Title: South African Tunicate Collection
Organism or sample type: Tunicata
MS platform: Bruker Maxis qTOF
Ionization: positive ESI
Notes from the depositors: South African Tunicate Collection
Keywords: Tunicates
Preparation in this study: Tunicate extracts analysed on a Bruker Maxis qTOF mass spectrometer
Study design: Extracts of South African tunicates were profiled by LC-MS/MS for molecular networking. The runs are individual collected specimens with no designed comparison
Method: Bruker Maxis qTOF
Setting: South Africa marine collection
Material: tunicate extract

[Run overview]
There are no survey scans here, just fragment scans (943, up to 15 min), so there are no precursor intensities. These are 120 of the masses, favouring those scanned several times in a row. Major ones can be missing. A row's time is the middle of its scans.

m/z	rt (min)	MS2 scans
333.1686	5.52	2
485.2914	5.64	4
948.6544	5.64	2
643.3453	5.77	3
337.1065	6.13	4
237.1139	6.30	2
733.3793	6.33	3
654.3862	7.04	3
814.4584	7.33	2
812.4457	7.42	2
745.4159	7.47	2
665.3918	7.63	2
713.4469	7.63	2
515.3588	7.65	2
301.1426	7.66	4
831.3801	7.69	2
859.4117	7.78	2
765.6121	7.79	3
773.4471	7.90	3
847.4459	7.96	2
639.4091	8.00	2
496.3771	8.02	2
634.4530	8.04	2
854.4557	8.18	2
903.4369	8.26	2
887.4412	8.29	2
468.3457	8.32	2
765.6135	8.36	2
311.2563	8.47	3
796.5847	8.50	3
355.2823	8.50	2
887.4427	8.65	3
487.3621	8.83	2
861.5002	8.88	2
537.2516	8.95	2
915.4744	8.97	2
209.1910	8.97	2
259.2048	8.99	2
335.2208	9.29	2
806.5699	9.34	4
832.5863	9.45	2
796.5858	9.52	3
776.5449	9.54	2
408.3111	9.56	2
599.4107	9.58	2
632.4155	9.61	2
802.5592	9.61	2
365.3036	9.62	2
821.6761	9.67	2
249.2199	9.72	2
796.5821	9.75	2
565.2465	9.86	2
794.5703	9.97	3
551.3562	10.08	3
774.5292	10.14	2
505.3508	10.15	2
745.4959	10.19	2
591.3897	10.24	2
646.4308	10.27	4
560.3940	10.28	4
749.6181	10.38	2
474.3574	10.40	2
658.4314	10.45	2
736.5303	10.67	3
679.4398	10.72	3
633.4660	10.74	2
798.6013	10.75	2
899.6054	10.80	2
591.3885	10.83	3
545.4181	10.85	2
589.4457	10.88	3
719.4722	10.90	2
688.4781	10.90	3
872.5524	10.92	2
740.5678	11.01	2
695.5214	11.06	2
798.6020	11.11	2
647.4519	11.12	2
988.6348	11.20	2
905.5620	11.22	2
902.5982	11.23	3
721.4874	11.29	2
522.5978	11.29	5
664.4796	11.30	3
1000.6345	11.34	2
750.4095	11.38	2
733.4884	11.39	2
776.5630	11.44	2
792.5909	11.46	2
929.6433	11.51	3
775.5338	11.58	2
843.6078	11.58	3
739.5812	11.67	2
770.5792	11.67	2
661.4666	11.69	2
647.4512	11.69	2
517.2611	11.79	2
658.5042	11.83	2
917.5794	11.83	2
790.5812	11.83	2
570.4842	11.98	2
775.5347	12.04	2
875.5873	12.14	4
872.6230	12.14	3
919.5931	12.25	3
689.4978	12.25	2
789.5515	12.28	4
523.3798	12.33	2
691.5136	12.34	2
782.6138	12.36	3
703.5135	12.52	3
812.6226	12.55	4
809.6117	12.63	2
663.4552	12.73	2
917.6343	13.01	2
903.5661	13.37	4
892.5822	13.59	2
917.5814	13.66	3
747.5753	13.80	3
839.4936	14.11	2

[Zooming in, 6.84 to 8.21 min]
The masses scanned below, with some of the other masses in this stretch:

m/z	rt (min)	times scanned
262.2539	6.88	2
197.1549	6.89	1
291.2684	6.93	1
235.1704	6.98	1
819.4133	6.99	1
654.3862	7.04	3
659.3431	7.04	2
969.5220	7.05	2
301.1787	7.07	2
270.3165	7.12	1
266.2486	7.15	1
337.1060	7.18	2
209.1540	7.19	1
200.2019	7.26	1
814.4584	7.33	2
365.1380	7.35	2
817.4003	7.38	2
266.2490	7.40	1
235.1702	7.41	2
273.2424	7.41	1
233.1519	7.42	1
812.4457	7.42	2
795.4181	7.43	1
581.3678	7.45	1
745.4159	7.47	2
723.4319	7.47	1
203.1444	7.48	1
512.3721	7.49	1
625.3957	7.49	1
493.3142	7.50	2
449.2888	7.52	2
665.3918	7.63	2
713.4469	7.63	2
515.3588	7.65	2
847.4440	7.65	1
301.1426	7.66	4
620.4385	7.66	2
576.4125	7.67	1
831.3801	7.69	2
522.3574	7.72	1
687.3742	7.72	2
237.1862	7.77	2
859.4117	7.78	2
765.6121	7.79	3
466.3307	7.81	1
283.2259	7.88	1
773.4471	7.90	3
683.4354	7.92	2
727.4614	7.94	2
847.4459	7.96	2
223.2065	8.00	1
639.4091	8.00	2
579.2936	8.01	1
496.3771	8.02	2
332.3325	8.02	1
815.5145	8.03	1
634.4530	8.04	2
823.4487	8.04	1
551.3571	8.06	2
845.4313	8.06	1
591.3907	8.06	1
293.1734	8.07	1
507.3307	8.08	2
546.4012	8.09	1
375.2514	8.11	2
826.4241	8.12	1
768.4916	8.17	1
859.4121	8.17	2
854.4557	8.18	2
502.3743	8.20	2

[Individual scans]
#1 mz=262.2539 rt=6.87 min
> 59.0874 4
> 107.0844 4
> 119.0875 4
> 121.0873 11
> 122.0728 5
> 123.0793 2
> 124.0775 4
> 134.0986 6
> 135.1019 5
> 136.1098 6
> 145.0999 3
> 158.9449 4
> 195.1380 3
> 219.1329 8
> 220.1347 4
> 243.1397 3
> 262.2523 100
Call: Ion formula probably C18H32N+. This scan alone may not settle the call.

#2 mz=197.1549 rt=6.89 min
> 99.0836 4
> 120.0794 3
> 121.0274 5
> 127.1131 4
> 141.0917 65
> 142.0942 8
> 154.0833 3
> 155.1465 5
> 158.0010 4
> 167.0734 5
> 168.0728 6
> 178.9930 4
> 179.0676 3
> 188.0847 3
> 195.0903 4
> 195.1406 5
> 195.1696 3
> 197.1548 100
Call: C12H21O2+; most likely C12H20O2 as [M+H]+. No structure assigned. This scan alone may not settle the call. Estimated probability 0.74.
Assigned peaks: 127.1131 = C8H15O+ loss of C4H6O | 141.0917 = C8H13O2+ loss of C4H8 | 197.1548 = precursor

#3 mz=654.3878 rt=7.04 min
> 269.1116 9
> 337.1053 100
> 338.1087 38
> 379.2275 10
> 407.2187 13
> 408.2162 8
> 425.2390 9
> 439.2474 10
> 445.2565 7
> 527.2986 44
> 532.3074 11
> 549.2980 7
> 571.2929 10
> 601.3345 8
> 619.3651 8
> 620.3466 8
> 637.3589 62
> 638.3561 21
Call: Formula: undetermined. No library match.

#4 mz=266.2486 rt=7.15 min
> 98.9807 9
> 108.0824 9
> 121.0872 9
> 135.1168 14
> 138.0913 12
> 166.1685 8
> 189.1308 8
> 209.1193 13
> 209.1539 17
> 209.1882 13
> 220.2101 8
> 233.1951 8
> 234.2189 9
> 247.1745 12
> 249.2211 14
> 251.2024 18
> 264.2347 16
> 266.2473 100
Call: Ion formula probably C17H32NO+. This scan alone may not settle the call.

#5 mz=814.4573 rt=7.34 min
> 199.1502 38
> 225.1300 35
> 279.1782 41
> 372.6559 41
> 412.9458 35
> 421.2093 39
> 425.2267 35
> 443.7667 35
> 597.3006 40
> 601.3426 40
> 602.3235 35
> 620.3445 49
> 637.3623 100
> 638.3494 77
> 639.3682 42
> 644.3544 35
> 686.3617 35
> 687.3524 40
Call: Ion formula probably C41H68NO15+. Estimated probability 0.66.
Assigned peaks: 421.2093 = C19H33O10+ | 425.2267 = C33H29+ | 601.3426 = C27H53O14+ | 620.3445 = C33H50NO10+ | 637.3623 = C34H53O11+ | 638.3494 = C33H52NO11+ | 644.3544 = C28H54NO15+

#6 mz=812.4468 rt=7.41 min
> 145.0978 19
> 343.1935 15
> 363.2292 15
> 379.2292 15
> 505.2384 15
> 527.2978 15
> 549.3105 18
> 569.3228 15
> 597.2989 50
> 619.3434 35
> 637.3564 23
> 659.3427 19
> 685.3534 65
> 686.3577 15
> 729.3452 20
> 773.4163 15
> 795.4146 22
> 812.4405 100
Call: Formula: undetermined. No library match.

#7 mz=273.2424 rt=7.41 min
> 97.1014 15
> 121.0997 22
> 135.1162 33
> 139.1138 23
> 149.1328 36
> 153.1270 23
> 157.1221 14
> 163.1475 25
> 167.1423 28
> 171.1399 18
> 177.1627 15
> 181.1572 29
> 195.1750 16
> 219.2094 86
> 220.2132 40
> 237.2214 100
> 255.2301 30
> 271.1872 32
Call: Composition C16H33O3+; not identified further.

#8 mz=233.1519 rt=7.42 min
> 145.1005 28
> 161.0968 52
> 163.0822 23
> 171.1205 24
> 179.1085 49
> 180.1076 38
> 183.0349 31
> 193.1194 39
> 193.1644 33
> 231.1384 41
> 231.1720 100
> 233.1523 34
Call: Composition C13H22NaO2+; not identified further. This ion alone may not settle the call. Some main peaks are unassigned, so the spectrum may be mixed.

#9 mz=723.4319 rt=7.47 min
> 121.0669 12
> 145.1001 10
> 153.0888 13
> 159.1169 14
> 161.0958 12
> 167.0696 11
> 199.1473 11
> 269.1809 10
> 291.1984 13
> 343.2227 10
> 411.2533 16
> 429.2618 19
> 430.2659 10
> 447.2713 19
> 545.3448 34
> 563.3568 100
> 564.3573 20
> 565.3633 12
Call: Ion formula probably C39H63O12+. Estimated probability 0.64.
Assigned peaks: 159.1169 = C12H15+ | 161.0958 = C11H13O+ | 167.0696 = C9H11O3+ | 199.1473 = C15H19+ | 291.1984 = C18H27O3+ | 411.2533 = C26H35O4+ | 429.2618 = C26H37O5+ | 447.2713 = C26H39O6+ | 545.3448 = C32H49O7+ | 563.3568 = C32H51O8+

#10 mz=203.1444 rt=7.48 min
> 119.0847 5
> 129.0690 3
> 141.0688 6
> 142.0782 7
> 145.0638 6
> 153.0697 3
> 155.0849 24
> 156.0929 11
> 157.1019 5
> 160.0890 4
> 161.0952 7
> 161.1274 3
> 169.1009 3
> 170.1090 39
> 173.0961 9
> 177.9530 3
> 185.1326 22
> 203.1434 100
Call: Composition C14H19O+; not identified further. Estimated probability 1.00.
Assigned peaks: 119.0847 = C9H11+ loss of C5H8O | 129.0690 = C10H9+ loss of C4H10O | 141.0688 = C11H9+ | 145.0638 = C10H9O+ loss of C4H10 | 155.0849 = C12H11+ | 157.1019 = C12H13+ loss of C2H6O | 161.0952 = C11H13O+ loss of C3H6 | 169.1009 = C13H13+ | 173.0961 = C12H13O+ loss of C2H6 | 185.1326 = C14H17+ loss of H2O | 203.1434 = precursor

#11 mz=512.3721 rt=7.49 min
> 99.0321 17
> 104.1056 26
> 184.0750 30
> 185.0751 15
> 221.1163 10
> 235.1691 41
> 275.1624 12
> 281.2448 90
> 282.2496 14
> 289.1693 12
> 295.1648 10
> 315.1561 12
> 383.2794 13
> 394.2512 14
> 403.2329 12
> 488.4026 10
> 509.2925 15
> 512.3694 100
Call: Ion formula probably C25H55NO7P+.

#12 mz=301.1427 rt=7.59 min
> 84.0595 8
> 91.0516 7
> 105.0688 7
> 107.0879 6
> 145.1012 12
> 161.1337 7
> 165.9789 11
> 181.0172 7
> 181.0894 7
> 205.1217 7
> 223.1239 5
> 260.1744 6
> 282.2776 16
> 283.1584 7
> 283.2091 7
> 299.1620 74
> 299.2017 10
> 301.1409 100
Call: Small ions: 161.1337 C12H17+, 145.1012 C11H13+. Formula: undetermined. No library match.

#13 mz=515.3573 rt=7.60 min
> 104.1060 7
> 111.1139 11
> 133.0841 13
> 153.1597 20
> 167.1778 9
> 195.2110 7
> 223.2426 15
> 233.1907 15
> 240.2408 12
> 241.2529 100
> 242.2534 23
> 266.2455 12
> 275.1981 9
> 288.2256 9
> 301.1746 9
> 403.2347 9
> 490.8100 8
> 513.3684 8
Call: Small ions: 104.1060 C5H14NO+. Formula: undetermined. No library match.

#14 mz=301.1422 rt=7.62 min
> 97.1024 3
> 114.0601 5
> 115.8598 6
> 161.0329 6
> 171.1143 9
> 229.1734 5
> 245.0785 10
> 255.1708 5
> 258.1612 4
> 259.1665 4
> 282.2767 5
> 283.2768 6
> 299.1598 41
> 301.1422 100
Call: Losses from the precursor: C4H8 to 245.0785. Small ions: 97.1024 C7H13+. Formula: undetermined. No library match.

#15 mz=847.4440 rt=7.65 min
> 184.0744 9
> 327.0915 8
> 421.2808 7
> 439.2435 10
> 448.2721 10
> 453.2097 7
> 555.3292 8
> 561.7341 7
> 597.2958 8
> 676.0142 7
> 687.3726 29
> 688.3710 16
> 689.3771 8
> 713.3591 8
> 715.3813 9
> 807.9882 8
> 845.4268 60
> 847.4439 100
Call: Ion formula probably C43H68NaO15+. Estimated probability 0.57.
Assigned peaks: 421.2808 = C21H41O8+ | 597.2958 = C30H45O12+ | 847.4439 = precursor

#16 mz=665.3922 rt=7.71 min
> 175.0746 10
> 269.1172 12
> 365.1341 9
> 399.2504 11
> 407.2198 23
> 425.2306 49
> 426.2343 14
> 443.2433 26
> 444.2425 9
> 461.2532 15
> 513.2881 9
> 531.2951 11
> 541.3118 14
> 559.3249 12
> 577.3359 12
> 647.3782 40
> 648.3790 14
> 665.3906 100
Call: Formula: undetermined. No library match.

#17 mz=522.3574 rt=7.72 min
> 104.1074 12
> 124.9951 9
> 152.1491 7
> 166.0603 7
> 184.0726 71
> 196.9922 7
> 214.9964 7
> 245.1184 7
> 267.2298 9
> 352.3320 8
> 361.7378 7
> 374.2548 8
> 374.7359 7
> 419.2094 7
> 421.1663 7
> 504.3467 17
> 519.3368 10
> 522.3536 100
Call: lysophosphatidylcholine; LPC 18:1; C26H52NO7P; [M+H]+. Double-bond position and branching are not determined.
Assigned peaks: 104.1074 = C5H14NO+ | 184.0726 = C5H15NO4P+ | 245.1184 = C15H17O3+ | 504.3467 = C26H51NO6P+ loss of H2O | 522.3536 = precursor

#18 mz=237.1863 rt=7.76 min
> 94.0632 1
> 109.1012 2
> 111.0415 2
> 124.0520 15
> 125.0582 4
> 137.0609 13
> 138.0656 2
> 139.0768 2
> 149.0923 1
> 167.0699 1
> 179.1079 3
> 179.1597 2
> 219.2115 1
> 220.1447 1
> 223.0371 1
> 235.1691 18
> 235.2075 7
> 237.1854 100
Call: Composition C15H25O2+; not identified further. This scan alone may not settle the call. Estimated probability 0.93.
Assigned peaks: 109.1012 = C8H13+ | 137.0609 = C8H9O2+ | 139.0768 = C8H11O2+ loss of C7H14 | 179.1079 = C11H15O2+ loss of C4H10 | 237.1854 = precursor

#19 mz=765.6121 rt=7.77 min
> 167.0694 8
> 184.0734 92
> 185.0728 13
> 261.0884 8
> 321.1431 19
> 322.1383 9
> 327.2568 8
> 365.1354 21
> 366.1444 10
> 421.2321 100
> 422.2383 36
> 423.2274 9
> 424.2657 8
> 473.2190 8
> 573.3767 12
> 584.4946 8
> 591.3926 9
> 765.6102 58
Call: Ion formula probably C41H86N2O8P+.

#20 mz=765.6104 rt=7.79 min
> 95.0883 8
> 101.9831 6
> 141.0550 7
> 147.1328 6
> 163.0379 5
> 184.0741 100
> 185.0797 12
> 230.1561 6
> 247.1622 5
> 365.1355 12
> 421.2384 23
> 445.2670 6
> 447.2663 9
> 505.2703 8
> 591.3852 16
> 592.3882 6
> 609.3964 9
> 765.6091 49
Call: Probably PC 33:0, C41H82NO8P, as [M+NH4]+. Estimated probability 0.74.
Assigned peaks: 101.9831 = C2NO4+ | 141.0550 = C7H9O3+ | 163.0379 = C9H7O3+ | 184.0741 = C5H15NO4P+ | 230.1561 = C15H20NO+ | 445.2670 = C18H42N2O8P+ | 765.6091 = precursor

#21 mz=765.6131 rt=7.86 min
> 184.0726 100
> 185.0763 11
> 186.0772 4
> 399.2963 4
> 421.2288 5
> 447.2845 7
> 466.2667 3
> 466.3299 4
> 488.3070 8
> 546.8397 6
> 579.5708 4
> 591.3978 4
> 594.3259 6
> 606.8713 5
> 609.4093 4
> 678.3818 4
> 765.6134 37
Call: Tentatively the lipid PC 33:0 (C41H82NO8P, [M+NH4]+). This scan alone may not settle the call. Estimated probability 0.67.
Assigned peaks: 184.0726 = C5H15NO4P+ | 447.2845 = C18H44N2O8P+ | 765.6134 = precursor

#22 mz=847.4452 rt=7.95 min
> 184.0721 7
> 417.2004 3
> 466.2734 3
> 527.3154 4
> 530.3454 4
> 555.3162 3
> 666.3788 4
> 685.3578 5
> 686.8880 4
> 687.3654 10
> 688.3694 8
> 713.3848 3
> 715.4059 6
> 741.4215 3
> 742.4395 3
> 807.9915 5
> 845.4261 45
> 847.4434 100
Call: Ion formula probably C43H68NaO15+.

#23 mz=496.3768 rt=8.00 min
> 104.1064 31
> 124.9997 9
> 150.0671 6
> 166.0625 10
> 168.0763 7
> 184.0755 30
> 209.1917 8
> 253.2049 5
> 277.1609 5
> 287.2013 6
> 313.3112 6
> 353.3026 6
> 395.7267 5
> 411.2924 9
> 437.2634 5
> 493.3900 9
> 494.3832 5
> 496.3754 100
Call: C25H55NO6P+; most likely C25H54NO6P as [M+H]+. No structure assigned.

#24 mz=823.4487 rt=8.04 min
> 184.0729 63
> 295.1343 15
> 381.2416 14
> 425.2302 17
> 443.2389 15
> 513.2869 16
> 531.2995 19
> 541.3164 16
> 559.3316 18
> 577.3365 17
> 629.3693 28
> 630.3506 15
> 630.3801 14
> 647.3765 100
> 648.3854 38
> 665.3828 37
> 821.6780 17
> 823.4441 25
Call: Formula: undetermined. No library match.

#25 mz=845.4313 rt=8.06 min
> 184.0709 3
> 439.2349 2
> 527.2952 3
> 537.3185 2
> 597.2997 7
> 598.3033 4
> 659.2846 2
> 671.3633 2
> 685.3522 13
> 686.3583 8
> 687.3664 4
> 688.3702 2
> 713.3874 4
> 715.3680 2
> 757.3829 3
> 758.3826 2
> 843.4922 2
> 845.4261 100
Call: Losses from the precursor: C5H8O4 to 713.3874. Formula: undetermined. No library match.

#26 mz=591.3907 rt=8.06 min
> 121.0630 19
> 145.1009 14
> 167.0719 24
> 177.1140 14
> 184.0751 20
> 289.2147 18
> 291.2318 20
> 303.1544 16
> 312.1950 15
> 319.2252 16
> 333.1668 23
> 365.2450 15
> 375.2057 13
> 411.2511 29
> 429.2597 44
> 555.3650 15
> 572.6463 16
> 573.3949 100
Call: Formula: undetermined. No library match.

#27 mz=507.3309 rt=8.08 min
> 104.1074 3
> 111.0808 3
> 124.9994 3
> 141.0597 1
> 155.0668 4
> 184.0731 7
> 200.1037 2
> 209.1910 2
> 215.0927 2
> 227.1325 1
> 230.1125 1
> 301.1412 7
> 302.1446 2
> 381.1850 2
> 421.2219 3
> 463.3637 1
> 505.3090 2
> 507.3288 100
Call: Small ions: 104.1074 C5H14NO+. Possible markers: 104.1074 (choline). Formula: undetermined. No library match.

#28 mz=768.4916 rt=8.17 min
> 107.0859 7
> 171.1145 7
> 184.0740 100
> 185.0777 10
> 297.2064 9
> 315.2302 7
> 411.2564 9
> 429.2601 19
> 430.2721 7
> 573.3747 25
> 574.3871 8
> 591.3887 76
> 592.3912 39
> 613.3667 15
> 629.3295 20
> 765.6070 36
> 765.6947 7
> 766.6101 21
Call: Small ions: 107.0859 C8H11+. Formula: undetermined. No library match.

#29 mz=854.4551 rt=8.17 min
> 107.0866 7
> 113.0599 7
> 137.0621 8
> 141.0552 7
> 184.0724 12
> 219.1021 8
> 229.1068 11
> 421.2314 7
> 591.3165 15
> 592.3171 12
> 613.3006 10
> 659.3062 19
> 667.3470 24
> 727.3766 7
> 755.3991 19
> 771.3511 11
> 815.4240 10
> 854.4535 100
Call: Small ions: 107.0866 C8H11+. Formula: undetermined. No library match.

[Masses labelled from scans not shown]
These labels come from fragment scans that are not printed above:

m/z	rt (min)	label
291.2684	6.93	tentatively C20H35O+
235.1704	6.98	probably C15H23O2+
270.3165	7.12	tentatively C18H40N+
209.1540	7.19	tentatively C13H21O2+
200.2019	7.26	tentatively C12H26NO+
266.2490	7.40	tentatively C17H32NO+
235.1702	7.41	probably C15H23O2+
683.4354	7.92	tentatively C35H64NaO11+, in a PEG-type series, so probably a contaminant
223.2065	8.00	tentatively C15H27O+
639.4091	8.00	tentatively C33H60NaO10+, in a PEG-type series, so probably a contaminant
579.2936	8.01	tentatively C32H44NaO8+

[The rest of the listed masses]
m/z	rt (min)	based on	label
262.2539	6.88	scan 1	tentatively C18H32N+
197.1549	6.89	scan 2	probably C12H20O2 [M+H]+
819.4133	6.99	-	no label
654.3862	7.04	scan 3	no label
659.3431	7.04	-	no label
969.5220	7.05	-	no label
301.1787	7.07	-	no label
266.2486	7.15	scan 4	tentatively C17H32NO+
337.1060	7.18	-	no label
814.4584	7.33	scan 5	tentatively C41H68NO15+
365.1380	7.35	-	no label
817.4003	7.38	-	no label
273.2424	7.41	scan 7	probably C16H33O3+
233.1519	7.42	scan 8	probably C13H22NaO2+ (the spectrum may be mixed)
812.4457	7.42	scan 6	no label
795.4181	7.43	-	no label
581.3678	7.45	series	probably a PEG-type polymer or detergent, in a series with steps of C2H4O
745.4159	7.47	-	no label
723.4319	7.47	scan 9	tentatively C39H63O12+
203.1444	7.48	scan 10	C14H19O+
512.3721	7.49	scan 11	tentatively C25H55NO7P+
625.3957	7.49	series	probably a PEG-type polymer or detergent, in a series with steps of C2H4O
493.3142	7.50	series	probably a PEG-type polymer or detergent, in a series with steps of C2H4O
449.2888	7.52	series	probably a PEG-type polymer or detergent, in a series with steps of C2H4O
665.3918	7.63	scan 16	no label
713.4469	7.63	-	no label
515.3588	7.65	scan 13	no label
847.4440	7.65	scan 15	tentatively C43H68NaO15+
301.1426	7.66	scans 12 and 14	no label
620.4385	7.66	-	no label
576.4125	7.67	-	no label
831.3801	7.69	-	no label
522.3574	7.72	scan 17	LPC 18:1, C26H52NO7P [M+H]+
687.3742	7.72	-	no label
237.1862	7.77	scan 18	probably C15H25O2+
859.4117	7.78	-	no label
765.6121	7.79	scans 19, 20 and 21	likely PC 33:0, C41H82NO8P [M+NH4]+
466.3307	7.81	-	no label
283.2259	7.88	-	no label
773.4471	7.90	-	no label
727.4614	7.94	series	probably a PEG-type polymer or detergent, in a series with steps of C2H4O
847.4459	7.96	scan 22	tentatively C43H68NaO15+
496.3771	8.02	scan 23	probably C25H54NO6P [M+H]+
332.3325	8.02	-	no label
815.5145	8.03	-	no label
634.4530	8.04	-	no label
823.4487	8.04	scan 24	no label
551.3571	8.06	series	probably a PEG-type polymer or detergent, in a series with steps of C2H4O
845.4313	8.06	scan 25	no label
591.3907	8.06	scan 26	no label
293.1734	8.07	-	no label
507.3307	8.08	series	probably a PEG-type polymer or detergent, in a series with steps of C2H4O
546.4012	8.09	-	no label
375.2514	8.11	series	probably a PEG-type polymer or detergent, in a series with steps of C2H4O
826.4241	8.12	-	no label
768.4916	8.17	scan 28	no label
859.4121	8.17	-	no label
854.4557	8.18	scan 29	no label
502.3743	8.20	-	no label